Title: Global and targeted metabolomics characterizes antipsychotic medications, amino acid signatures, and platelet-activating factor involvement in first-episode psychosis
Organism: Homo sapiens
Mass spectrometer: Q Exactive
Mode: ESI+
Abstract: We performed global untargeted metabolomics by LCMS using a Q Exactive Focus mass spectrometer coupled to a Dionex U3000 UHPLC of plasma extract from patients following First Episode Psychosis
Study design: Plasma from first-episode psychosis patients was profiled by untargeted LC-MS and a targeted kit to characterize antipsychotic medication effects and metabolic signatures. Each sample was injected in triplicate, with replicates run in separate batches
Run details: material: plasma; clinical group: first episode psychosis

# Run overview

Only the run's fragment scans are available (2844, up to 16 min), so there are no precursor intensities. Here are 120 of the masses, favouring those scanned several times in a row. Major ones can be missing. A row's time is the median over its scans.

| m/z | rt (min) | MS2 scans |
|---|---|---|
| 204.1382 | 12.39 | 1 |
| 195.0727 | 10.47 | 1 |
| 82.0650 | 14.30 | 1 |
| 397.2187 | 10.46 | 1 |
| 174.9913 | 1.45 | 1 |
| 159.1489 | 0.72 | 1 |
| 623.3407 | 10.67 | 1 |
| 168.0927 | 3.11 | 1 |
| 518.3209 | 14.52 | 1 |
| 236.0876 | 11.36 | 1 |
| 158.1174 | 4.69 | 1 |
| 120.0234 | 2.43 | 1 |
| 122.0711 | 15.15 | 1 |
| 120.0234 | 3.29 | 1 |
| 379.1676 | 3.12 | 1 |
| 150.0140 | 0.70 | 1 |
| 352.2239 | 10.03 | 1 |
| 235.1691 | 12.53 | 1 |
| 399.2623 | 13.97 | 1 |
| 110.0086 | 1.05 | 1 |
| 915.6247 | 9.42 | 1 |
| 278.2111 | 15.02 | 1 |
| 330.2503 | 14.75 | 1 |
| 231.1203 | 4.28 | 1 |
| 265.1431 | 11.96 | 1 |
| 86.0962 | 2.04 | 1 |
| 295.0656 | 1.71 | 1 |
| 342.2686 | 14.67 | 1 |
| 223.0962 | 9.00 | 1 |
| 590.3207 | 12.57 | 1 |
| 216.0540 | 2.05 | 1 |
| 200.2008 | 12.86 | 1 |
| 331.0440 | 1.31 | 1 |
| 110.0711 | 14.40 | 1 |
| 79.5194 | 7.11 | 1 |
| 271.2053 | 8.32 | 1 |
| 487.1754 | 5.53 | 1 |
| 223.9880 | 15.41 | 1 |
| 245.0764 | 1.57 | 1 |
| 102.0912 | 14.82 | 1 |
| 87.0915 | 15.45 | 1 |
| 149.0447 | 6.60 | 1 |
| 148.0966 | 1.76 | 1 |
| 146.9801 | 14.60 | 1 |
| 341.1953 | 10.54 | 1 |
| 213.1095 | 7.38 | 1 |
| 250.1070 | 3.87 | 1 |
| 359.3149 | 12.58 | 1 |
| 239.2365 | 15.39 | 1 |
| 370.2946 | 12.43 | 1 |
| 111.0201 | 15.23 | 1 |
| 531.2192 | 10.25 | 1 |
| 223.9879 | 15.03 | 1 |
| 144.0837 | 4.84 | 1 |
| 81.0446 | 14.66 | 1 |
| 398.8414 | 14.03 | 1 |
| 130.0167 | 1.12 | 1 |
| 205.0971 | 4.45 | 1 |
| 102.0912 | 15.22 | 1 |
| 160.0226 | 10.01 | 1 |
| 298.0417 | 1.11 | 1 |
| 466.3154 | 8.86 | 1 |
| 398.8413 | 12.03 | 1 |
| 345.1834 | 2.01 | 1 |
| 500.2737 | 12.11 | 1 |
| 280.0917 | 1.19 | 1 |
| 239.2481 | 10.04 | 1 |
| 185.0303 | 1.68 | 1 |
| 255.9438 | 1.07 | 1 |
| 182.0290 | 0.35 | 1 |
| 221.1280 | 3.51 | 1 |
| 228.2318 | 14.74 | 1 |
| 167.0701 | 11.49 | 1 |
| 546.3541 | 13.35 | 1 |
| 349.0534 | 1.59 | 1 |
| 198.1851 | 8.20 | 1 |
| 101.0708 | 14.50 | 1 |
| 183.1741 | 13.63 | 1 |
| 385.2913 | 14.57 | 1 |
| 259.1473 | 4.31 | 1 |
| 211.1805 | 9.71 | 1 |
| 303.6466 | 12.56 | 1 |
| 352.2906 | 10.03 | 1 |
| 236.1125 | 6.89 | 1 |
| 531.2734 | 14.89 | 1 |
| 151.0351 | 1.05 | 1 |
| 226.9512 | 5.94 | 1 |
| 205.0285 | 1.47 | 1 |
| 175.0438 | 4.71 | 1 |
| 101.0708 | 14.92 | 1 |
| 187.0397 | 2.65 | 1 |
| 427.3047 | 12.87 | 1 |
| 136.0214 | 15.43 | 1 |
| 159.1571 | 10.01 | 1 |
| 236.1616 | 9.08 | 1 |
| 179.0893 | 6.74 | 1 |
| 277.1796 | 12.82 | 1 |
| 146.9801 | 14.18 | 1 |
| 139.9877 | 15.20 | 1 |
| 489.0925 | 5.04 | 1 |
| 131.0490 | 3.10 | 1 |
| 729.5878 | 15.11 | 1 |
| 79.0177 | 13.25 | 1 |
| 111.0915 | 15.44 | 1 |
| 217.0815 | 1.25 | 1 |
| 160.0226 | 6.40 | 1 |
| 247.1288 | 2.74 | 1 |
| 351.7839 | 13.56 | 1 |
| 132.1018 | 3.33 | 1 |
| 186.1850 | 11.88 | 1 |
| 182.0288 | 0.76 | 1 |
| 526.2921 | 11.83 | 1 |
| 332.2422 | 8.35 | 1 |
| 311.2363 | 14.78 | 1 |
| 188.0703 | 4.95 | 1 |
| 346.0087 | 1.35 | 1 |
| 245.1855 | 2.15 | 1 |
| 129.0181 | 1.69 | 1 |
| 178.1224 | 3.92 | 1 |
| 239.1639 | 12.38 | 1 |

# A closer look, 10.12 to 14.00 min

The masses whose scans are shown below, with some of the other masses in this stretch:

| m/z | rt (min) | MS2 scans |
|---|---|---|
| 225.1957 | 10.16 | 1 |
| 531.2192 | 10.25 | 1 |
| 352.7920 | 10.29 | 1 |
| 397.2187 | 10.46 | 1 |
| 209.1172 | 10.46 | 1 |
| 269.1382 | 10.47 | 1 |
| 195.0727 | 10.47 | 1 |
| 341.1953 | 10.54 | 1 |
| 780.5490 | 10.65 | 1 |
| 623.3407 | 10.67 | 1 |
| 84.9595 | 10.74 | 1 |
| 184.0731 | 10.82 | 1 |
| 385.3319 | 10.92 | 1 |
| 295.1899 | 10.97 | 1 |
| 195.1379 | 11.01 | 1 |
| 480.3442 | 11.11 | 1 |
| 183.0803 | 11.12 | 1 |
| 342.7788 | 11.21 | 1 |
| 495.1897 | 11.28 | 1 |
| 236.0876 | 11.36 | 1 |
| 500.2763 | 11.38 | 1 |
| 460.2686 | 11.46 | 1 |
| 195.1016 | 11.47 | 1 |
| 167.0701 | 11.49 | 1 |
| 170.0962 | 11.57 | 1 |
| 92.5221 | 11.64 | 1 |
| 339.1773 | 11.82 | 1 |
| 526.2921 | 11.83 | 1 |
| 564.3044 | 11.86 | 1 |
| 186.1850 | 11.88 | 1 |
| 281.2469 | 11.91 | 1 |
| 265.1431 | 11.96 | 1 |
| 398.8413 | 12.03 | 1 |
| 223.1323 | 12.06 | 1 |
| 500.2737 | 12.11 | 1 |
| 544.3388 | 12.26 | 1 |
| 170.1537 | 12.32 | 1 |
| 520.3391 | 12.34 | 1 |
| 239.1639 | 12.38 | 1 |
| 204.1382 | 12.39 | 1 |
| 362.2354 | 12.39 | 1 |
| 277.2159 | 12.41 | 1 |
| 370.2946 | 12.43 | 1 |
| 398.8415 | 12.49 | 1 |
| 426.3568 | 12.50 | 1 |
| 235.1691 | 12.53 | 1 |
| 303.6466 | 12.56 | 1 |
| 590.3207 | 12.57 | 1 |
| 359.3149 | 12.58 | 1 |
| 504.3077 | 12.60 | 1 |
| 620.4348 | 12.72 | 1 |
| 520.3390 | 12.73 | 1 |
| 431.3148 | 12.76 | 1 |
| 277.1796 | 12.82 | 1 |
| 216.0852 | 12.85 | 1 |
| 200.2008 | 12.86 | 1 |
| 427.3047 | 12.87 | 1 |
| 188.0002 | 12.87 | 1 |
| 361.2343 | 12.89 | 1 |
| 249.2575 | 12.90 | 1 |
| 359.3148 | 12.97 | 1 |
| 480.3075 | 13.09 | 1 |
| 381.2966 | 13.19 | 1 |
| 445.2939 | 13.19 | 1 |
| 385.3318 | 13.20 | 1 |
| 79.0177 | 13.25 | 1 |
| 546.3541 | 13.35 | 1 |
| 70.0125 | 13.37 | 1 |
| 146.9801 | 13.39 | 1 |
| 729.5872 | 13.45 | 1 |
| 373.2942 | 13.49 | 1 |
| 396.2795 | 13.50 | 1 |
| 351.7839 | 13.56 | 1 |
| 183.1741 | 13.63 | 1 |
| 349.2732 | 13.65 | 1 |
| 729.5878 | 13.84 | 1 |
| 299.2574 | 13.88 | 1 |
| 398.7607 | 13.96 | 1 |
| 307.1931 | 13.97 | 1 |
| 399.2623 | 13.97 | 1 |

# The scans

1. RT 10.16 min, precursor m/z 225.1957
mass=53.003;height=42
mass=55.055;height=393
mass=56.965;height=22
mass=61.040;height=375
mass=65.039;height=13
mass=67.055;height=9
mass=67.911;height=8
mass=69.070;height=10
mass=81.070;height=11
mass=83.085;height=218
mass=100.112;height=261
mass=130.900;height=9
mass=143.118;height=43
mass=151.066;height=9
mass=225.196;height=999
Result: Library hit: Dicyclohexylurea; C13H24N2O; [M+H]+; C(=O)(NC1CCCCC1)NC1CCCCC1.

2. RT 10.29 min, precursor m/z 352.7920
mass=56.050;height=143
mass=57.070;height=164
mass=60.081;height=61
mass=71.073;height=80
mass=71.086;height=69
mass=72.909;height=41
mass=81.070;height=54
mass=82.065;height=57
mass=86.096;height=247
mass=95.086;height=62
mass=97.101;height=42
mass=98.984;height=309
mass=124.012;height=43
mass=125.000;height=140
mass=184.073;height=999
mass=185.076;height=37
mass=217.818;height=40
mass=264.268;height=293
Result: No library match. Formula: undetermined. Fragments with one fitting formula: 95.086 C7H11+, 86.096 C5H12N+, 71.086 C5H11+, 57.070 C4H9+, 56.050 C3H6N+.

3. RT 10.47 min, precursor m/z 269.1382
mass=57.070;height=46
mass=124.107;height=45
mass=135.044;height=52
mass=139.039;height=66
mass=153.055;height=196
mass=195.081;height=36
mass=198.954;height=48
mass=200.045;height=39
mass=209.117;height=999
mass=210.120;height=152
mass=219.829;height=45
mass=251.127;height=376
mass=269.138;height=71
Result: Assigned ions: 251.127 C14H19O4+, 209.117 C12H17O3+. Ion formula C14H21O5+; adduct and structure open. Estimated probability 0.99.

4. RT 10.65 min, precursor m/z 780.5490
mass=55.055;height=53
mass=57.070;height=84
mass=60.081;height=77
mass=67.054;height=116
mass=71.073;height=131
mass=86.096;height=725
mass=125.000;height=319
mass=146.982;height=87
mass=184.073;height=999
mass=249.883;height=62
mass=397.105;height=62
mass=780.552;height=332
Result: Ion formula C44H79NO8P+; adduct and structure open. Estimated probability 1.00. Class: Glycerophospholipids.

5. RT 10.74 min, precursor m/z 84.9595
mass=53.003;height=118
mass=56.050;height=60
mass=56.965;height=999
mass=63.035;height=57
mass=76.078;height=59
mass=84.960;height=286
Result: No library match. Formula: undetermined. Mass differences fit CO to 56.965.

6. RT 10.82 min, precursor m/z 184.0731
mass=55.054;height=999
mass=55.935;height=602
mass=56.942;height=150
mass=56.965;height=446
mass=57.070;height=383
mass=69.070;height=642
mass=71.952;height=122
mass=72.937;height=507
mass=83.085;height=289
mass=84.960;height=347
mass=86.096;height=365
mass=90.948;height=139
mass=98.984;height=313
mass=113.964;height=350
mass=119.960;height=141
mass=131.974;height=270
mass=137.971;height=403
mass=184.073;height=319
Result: Peaks explained: 98.984 H4O4P+, 86.096 C5H12N+, 69.070 C5H9+, 57.070 C4H9+, 55.054 C4H7+. Ion formula probably C5H15NO4P+. May be an in-source fragment.

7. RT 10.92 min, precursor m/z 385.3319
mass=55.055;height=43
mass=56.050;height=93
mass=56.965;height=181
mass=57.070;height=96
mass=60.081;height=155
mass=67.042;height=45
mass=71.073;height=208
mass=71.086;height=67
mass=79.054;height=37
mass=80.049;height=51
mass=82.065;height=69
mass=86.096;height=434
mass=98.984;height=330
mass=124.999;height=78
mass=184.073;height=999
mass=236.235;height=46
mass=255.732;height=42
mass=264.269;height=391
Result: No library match. Formula: undetermined. Fragments with one fitting formula: 86.096 C5H12N+, 82.065 C5H8N+, 60.081 C3H10N+, 57.070 C4H9+, 56.050 C3H6N+.

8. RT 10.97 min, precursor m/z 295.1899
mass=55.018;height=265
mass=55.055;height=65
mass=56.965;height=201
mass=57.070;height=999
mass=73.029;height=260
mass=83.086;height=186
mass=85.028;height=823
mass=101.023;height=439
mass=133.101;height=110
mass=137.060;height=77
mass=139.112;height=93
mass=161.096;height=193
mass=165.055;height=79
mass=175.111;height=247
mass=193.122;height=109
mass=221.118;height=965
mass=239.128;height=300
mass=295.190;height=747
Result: Assigned ions: 239.128 C13H19O4+, 221.118 C13H17O3+, 101.023 C4H5O3+, 85.028 C4H5O2+, 57.070 C4H9+, 55.018 C3H3O+. C17H27O4+; most likely C17H26O4 as [M+H]+. No structure assigned. Estimated probability 0.85.

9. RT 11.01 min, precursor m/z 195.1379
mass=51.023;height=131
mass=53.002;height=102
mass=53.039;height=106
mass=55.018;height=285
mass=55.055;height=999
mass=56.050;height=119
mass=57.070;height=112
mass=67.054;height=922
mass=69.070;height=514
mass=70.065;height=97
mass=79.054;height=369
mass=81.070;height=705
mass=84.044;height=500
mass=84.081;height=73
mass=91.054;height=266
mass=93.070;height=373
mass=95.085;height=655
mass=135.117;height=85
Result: Fragments: 95.085 C7H11+, 93.070 C7H9+, 81.070 C6H9+, 69.070 C5H9+, 67.054 C5H7+, 55.055 C4H7+. Ion formula C12H19O2+; adduct and structure open. Estimated probability 1.00.

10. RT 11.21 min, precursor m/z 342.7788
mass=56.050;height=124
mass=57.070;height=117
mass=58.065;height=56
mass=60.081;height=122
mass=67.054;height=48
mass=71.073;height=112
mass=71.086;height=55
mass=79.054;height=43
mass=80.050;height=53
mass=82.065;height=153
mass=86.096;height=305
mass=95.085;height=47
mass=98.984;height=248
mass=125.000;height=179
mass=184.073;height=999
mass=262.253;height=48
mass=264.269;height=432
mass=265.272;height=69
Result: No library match. Formula: undetermined. Fragments with one fitting formula: 86.096 C5H12N+, 82.065 C5H8N+, 60.081 C3H10N+, 57.070 C4H9+, 56.050 C3H6N+.

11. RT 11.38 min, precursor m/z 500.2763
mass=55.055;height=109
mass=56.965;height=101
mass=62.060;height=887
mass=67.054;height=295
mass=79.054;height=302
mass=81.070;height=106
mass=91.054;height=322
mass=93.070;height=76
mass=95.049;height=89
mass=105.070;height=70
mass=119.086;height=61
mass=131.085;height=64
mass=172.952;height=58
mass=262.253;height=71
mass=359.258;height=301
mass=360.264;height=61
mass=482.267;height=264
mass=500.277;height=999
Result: [M+H]+ of LPE 20:5, C25H42NO7P (rule-based lipid annotation).

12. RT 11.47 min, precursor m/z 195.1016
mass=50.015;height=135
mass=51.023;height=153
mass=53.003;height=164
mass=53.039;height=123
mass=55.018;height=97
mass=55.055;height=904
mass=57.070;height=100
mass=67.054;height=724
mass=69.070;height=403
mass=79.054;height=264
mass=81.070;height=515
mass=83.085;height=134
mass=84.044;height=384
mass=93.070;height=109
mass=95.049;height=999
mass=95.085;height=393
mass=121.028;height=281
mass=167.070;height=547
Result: C11H15O3+; most likely C11H14O3 as [M+H]+. No structure assigned. Estimated probability 0.98.
Structure candidates for C11H14O3 [M+H]+, most likely first:
  Butyl paraben, CCCCOC(=O)c1ccc(O)cc1 25%
  Ethyl 4-ethoxybenzoate, CCOC(=O)c1ccc(OCC)cc1 8%
  tert-Butyl 4-hydroxybenzoate, CC(C)(C)OC(=O)c1ccc(O)cc1 4%
  none of these 63%

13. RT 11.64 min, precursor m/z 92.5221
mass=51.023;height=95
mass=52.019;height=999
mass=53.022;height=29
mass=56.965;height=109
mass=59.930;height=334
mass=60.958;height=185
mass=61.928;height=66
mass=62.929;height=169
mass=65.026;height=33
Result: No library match. Formula: undetermined.

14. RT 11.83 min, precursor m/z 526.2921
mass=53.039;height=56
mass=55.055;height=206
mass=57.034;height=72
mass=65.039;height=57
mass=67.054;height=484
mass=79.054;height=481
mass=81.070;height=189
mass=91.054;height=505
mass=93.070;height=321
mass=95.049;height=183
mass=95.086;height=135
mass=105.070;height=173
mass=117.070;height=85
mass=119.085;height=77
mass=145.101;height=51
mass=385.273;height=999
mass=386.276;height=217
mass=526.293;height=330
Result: lysophosphatidylethanolamine; LPE 22:6; C27H44NO7P; [M+H]+.

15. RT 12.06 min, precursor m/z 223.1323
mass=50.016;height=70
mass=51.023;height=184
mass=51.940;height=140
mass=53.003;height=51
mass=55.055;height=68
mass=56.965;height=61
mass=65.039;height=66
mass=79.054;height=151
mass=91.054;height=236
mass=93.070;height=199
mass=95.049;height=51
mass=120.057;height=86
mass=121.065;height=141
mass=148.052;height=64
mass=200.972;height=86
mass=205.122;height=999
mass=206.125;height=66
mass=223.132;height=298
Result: Ion formula C13H19O3+; adduct and structure open. Estimated probability 0.99.

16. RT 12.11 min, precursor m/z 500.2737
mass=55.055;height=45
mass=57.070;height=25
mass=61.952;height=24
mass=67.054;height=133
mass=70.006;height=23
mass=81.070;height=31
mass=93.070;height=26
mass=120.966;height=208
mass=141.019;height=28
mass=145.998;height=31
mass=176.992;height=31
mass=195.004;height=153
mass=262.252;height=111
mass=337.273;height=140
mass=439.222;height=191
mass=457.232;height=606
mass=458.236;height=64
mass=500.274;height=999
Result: Assigned product ions: 457.232 C21H39NaO7P+, 439.222 C21H37NaO6P+, 195.004 C3H9NaO6P+. [M+Na]+ of LPE 18:2, C23H44NO7P. Estimated probability 0.96.

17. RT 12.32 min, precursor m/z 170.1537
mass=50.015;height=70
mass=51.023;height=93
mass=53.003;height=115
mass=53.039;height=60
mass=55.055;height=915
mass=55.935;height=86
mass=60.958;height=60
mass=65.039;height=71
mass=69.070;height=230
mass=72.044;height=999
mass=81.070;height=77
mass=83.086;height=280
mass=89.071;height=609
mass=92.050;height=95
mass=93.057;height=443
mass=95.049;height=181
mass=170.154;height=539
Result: Ion formula C10H20NO+; adduct and structure open. Estimated probability 1.00.

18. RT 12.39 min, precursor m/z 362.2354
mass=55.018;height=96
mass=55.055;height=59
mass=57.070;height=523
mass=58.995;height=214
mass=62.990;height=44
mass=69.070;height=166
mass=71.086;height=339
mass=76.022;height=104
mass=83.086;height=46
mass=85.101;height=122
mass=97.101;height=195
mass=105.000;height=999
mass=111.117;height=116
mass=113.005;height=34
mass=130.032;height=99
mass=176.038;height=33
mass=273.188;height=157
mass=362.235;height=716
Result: C18H36NO4S+; most likely C18H35NO4S as [M+H]+. No structure assigned. Estimated probability 0.99.
Structure candidates for C18H35NO4S [M+H]+, most likely first:
  CCCCCCCCCCCCOC(=O)CCSCC(N)C(=O)O (in silico) 22%
  none of these 78%

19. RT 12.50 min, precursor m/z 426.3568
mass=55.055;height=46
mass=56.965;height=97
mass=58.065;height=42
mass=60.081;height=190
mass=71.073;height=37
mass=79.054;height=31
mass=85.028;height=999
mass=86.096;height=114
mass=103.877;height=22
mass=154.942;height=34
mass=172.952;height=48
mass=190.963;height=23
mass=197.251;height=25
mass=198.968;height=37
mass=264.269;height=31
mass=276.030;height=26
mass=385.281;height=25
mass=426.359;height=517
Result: Assigned ions: 86.096 C5H12N+, 85.028 C4H5O2+, 60.081 C3H10N+, 58.065 C3H8N+, 55.055 C4H7+. Ion formula C25H48NO4+; adduct and structure open. Estimated probability 1.00.

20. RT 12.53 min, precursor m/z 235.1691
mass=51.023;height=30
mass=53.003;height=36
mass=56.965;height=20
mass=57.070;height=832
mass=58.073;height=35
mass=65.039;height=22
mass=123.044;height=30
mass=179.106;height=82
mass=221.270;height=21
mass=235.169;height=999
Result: Fragments: 179.106 C11H15O2+, 57.070 C4H9+, 53.003 C3HO+. Ion formula C15H23O2+; adduct and structure open. Estimated probability 1.00.

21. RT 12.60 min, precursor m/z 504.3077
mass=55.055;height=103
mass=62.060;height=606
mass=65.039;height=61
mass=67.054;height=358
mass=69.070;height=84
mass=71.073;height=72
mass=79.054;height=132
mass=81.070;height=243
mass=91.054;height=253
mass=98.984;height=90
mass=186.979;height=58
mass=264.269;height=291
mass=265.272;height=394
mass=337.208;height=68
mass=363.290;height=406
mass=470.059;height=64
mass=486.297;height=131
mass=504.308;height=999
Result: [M+H]+ of LPE 20:3, C25H46NO7P (rule-based lipid annotation).

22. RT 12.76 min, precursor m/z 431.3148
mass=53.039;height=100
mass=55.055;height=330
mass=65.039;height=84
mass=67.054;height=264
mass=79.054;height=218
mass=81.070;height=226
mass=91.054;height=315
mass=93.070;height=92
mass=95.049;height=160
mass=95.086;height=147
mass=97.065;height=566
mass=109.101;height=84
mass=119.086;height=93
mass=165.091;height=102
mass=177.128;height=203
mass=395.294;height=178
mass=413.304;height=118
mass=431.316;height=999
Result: Ion formula C27H43O4+; adduct and structure open. Estimated probability 1.00.

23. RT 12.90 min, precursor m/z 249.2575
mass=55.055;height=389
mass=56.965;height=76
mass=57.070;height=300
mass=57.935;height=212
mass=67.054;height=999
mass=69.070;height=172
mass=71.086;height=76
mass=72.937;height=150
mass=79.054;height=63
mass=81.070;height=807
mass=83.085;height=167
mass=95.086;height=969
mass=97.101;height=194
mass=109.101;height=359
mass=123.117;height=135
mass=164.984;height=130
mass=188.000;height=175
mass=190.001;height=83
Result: Ion formula C18H33+; adduct and structure open. Estimated probability 1.00.

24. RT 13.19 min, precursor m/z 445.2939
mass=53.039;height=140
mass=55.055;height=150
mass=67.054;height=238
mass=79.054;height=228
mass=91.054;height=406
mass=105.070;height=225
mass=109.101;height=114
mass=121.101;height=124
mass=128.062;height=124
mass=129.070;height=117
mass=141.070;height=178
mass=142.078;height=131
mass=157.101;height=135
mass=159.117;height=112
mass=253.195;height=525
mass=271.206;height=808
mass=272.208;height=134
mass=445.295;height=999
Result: Ion formula C27H41O5+; adduct and structure open. Estimated probability 0.94.

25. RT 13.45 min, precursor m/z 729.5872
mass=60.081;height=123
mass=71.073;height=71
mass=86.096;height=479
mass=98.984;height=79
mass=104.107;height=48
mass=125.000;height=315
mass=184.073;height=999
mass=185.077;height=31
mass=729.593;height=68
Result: Fragments: 184.073 C5H15NO4P+, 125.000 C2H6O4P+, 86.096 C5H12N+. Lipid: SM 36:2;O2 (C41H81N2O6P, [M+H]+).

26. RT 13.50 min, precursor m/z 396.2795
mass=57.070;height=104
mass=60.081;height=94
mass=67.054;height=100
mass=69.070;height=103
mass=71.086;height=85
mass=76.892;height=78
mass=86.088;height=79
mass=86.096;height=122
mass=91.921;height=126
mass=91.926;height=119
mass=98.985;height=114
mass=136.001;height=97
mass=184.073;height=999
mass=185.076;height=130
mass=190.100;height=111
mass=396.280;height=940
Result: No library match. Formula: undetermined. Fragments with one fitting formula: 86.096 C5H12N+, 69.070 C5H9+, 67.054 C5H7+, 60.081 C3H10N+, 57.070 C4H9+.

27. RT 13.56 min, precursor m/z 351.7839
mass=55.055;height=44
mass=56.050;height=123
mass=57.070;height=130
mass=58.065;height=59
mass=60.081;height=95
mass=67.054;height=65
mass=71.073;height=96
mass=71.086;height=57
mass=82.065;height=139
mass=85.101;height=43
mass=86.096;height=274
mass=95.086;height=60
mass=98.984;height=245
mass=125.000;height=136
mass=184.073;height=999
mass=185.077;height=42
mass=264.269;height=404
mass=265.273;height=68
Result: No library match. Formula: undetermined. Fragments with one fitting formula: 86.096 C5H12N+, 82.065 C5H8N+, 60.081 C3H10N+, 57.070 C4H9+, 56.050 C3H6N+.

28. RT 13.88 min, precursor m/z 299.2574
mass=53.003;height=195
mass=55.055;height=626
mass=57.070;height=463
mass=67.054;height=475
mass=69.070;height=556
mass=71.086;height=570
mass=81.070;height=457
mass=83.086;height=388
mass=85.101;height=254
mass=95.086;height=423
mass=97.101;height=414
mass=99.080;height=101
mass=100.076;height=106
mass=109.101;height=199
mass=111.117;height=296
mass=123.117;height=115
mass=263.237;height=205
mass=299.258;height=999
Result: Assigned ions: 71.086 C5H11+, 69.070 C5H9+, 55.055 C4H7+. Ion formula C18H35O3+; adduct and structure open. Estimated probability 1.00.

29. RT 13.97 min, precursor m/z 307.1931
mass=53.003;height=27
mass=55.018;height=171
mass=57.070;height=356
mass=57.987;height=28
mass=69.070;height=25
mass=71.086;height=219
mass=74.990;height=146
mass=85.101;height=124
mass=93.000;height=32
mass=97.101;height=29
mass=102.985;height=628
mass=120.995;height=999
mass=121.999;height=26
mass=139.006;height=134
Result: C15H31O4S+; most likely C15H30O4S as [M+H]+. No structure assigned. Estimated probability 0.99.
Structure candidates for C15H30O4S [M+H]+, most likely first:
  3-dodecylsulfonylpropanoic acid, CCCCCCCCCCCCS(=O)(=O)CCC(=O)O 16%
  none of these 84%

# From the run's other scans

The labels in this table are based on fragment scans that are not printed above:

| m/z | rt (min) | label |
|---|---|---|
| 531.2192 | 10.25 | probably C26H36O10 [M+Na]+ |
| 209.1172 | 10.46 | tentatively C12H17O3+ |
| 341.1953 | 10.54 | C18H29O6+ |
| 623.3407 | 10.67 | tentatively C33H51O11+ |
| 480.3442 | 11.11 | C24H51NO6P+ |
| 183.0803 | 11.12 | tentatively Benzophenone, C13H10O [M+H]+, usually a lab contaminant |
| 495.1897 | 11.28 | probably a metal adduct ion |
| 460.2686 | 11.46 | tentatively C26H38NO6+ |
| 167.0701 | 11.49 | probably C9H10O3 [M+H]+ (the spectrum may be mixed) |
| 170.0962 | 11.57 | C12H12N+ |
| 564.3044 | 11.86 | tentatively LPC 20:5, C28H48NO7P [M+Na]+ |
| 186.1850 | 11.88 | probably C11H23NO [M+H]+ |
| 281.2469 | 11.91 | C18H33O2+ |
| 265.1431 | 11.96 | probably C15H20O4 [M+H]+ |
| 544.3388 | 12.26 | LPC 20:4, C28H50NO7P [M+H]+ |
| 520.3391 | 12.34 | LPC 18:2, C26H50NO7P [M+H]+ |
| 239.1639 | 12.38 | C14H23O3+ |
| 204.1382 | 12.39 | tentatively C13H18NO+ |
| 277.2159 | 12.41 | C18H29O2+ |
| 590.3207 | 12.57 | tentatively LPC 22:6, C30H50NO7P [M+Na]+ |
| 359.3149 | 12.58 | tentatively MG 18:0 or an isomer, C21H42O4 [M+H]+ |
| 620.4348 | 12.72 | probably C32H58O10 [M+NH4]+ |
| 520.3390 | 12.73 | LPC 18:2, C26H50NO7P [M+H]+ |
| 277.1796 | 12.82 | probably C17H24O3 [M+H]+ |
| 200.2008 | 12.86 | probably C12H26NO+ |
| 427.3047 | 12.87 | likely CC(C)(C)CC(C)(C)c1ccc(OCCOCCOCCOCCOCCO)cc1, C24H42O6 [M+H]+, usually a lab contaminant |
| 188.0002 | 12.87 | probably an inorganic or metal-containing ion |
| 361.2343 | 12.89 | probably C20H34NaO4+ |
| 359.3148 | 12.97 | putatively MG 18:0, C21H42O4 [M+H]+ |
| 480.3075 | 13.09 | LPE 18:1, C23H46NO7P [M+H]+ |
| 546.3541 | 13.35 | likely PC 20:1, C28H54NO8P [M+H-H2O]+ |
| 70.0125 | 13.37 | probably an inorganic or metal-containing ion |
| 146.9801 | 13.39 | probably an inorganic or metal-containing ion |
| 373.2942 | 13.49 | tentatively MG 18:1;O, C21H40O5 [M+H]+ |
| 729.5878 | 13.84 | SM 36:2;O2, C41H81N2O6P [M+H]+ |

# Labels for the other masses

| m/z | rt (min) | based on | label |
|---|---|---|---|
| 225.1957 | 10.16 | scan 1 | putatively Dicyclohexylurea, C13H24N2O [M+H]+, usually a lab contaminant |
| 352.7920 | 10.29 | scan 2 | unknown |
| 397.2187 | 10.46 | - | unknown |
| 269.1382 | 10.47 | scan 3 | C14H21O5+ |
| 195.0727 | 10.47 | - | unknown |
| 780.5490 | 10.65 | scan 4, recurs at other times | C44H79NO8P+ (perhaps background, or a peak's tail) |
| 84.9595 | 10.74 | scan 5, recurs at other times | unknown (perhaps background, or a peak's tail) |
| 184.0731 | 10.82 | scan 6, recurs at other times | tentatively C5H15NO4P+ (perhaps background, or a peak's tail) |
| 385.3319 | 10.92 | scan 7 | unknown |
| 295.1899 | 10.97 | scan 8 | probably C17H26O4 [M+H]+ |
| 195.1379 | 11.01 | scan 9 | C12H19O2+ |
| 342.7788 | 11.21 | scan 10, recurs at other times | unknown (perhaps background, or a peak's tail) |
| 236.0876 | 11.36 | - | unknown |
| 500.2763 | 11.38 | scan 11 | LPE 20:5, C25H42NO7P [M+H]+ |
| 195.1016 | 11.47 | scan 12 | probably C11H14O3 [M+H]+ |
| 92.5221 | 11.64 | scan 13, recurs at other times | unknown (perhaps background, or a peak's tail) |
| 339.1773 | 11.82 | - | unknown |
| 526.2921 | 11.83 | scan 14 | LPE 22:6, C27H44NO7P [M+H]+ |
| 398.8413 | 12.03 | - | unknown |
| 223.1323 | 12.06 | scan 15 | C13H19O3+ |
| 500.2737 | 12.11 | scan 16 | LPE 18:2, C23H44NO7P [M+Na]+ |
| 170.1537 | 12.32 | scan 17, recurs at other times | C10H20NO+ (perhaps background, or a peak's tail) |
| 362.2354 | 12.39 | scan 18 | probably C18H35NO4S [M+H]+ |
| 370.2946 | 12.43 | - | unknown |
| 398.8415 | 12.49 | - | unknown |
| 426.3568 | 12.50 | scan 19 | C25H48NO4+ |
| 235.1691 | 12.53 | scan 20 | C15H23O2+ |
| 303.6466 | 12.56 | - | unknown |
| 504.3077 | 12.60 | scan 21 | LPE 20:3, C25H46NO7P [M+H]+ |
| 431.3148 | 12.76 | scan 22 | C27H43O4+ |
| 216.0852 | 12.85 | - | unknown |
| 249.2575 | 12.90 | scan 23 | C18H33+ |
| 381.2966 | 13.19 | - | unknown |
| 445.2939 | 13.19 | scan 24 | C27H41O5+ |
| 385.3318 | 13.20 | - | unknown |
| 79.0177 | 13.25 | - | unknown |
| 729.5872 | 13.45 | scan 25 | SM 36:2;O2, C41H81N2O6P [M+H]+ |
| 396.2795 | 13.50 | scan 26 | unknown |
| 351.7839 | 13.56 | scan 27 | unknown |
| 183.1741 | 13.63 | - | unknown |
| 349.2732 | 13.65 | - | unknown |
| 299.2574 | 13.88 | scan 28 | C18H35O3+ |
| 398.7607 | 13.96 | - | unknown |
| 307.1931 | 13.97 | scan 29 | probably C15H30O4S [M+H]+ |
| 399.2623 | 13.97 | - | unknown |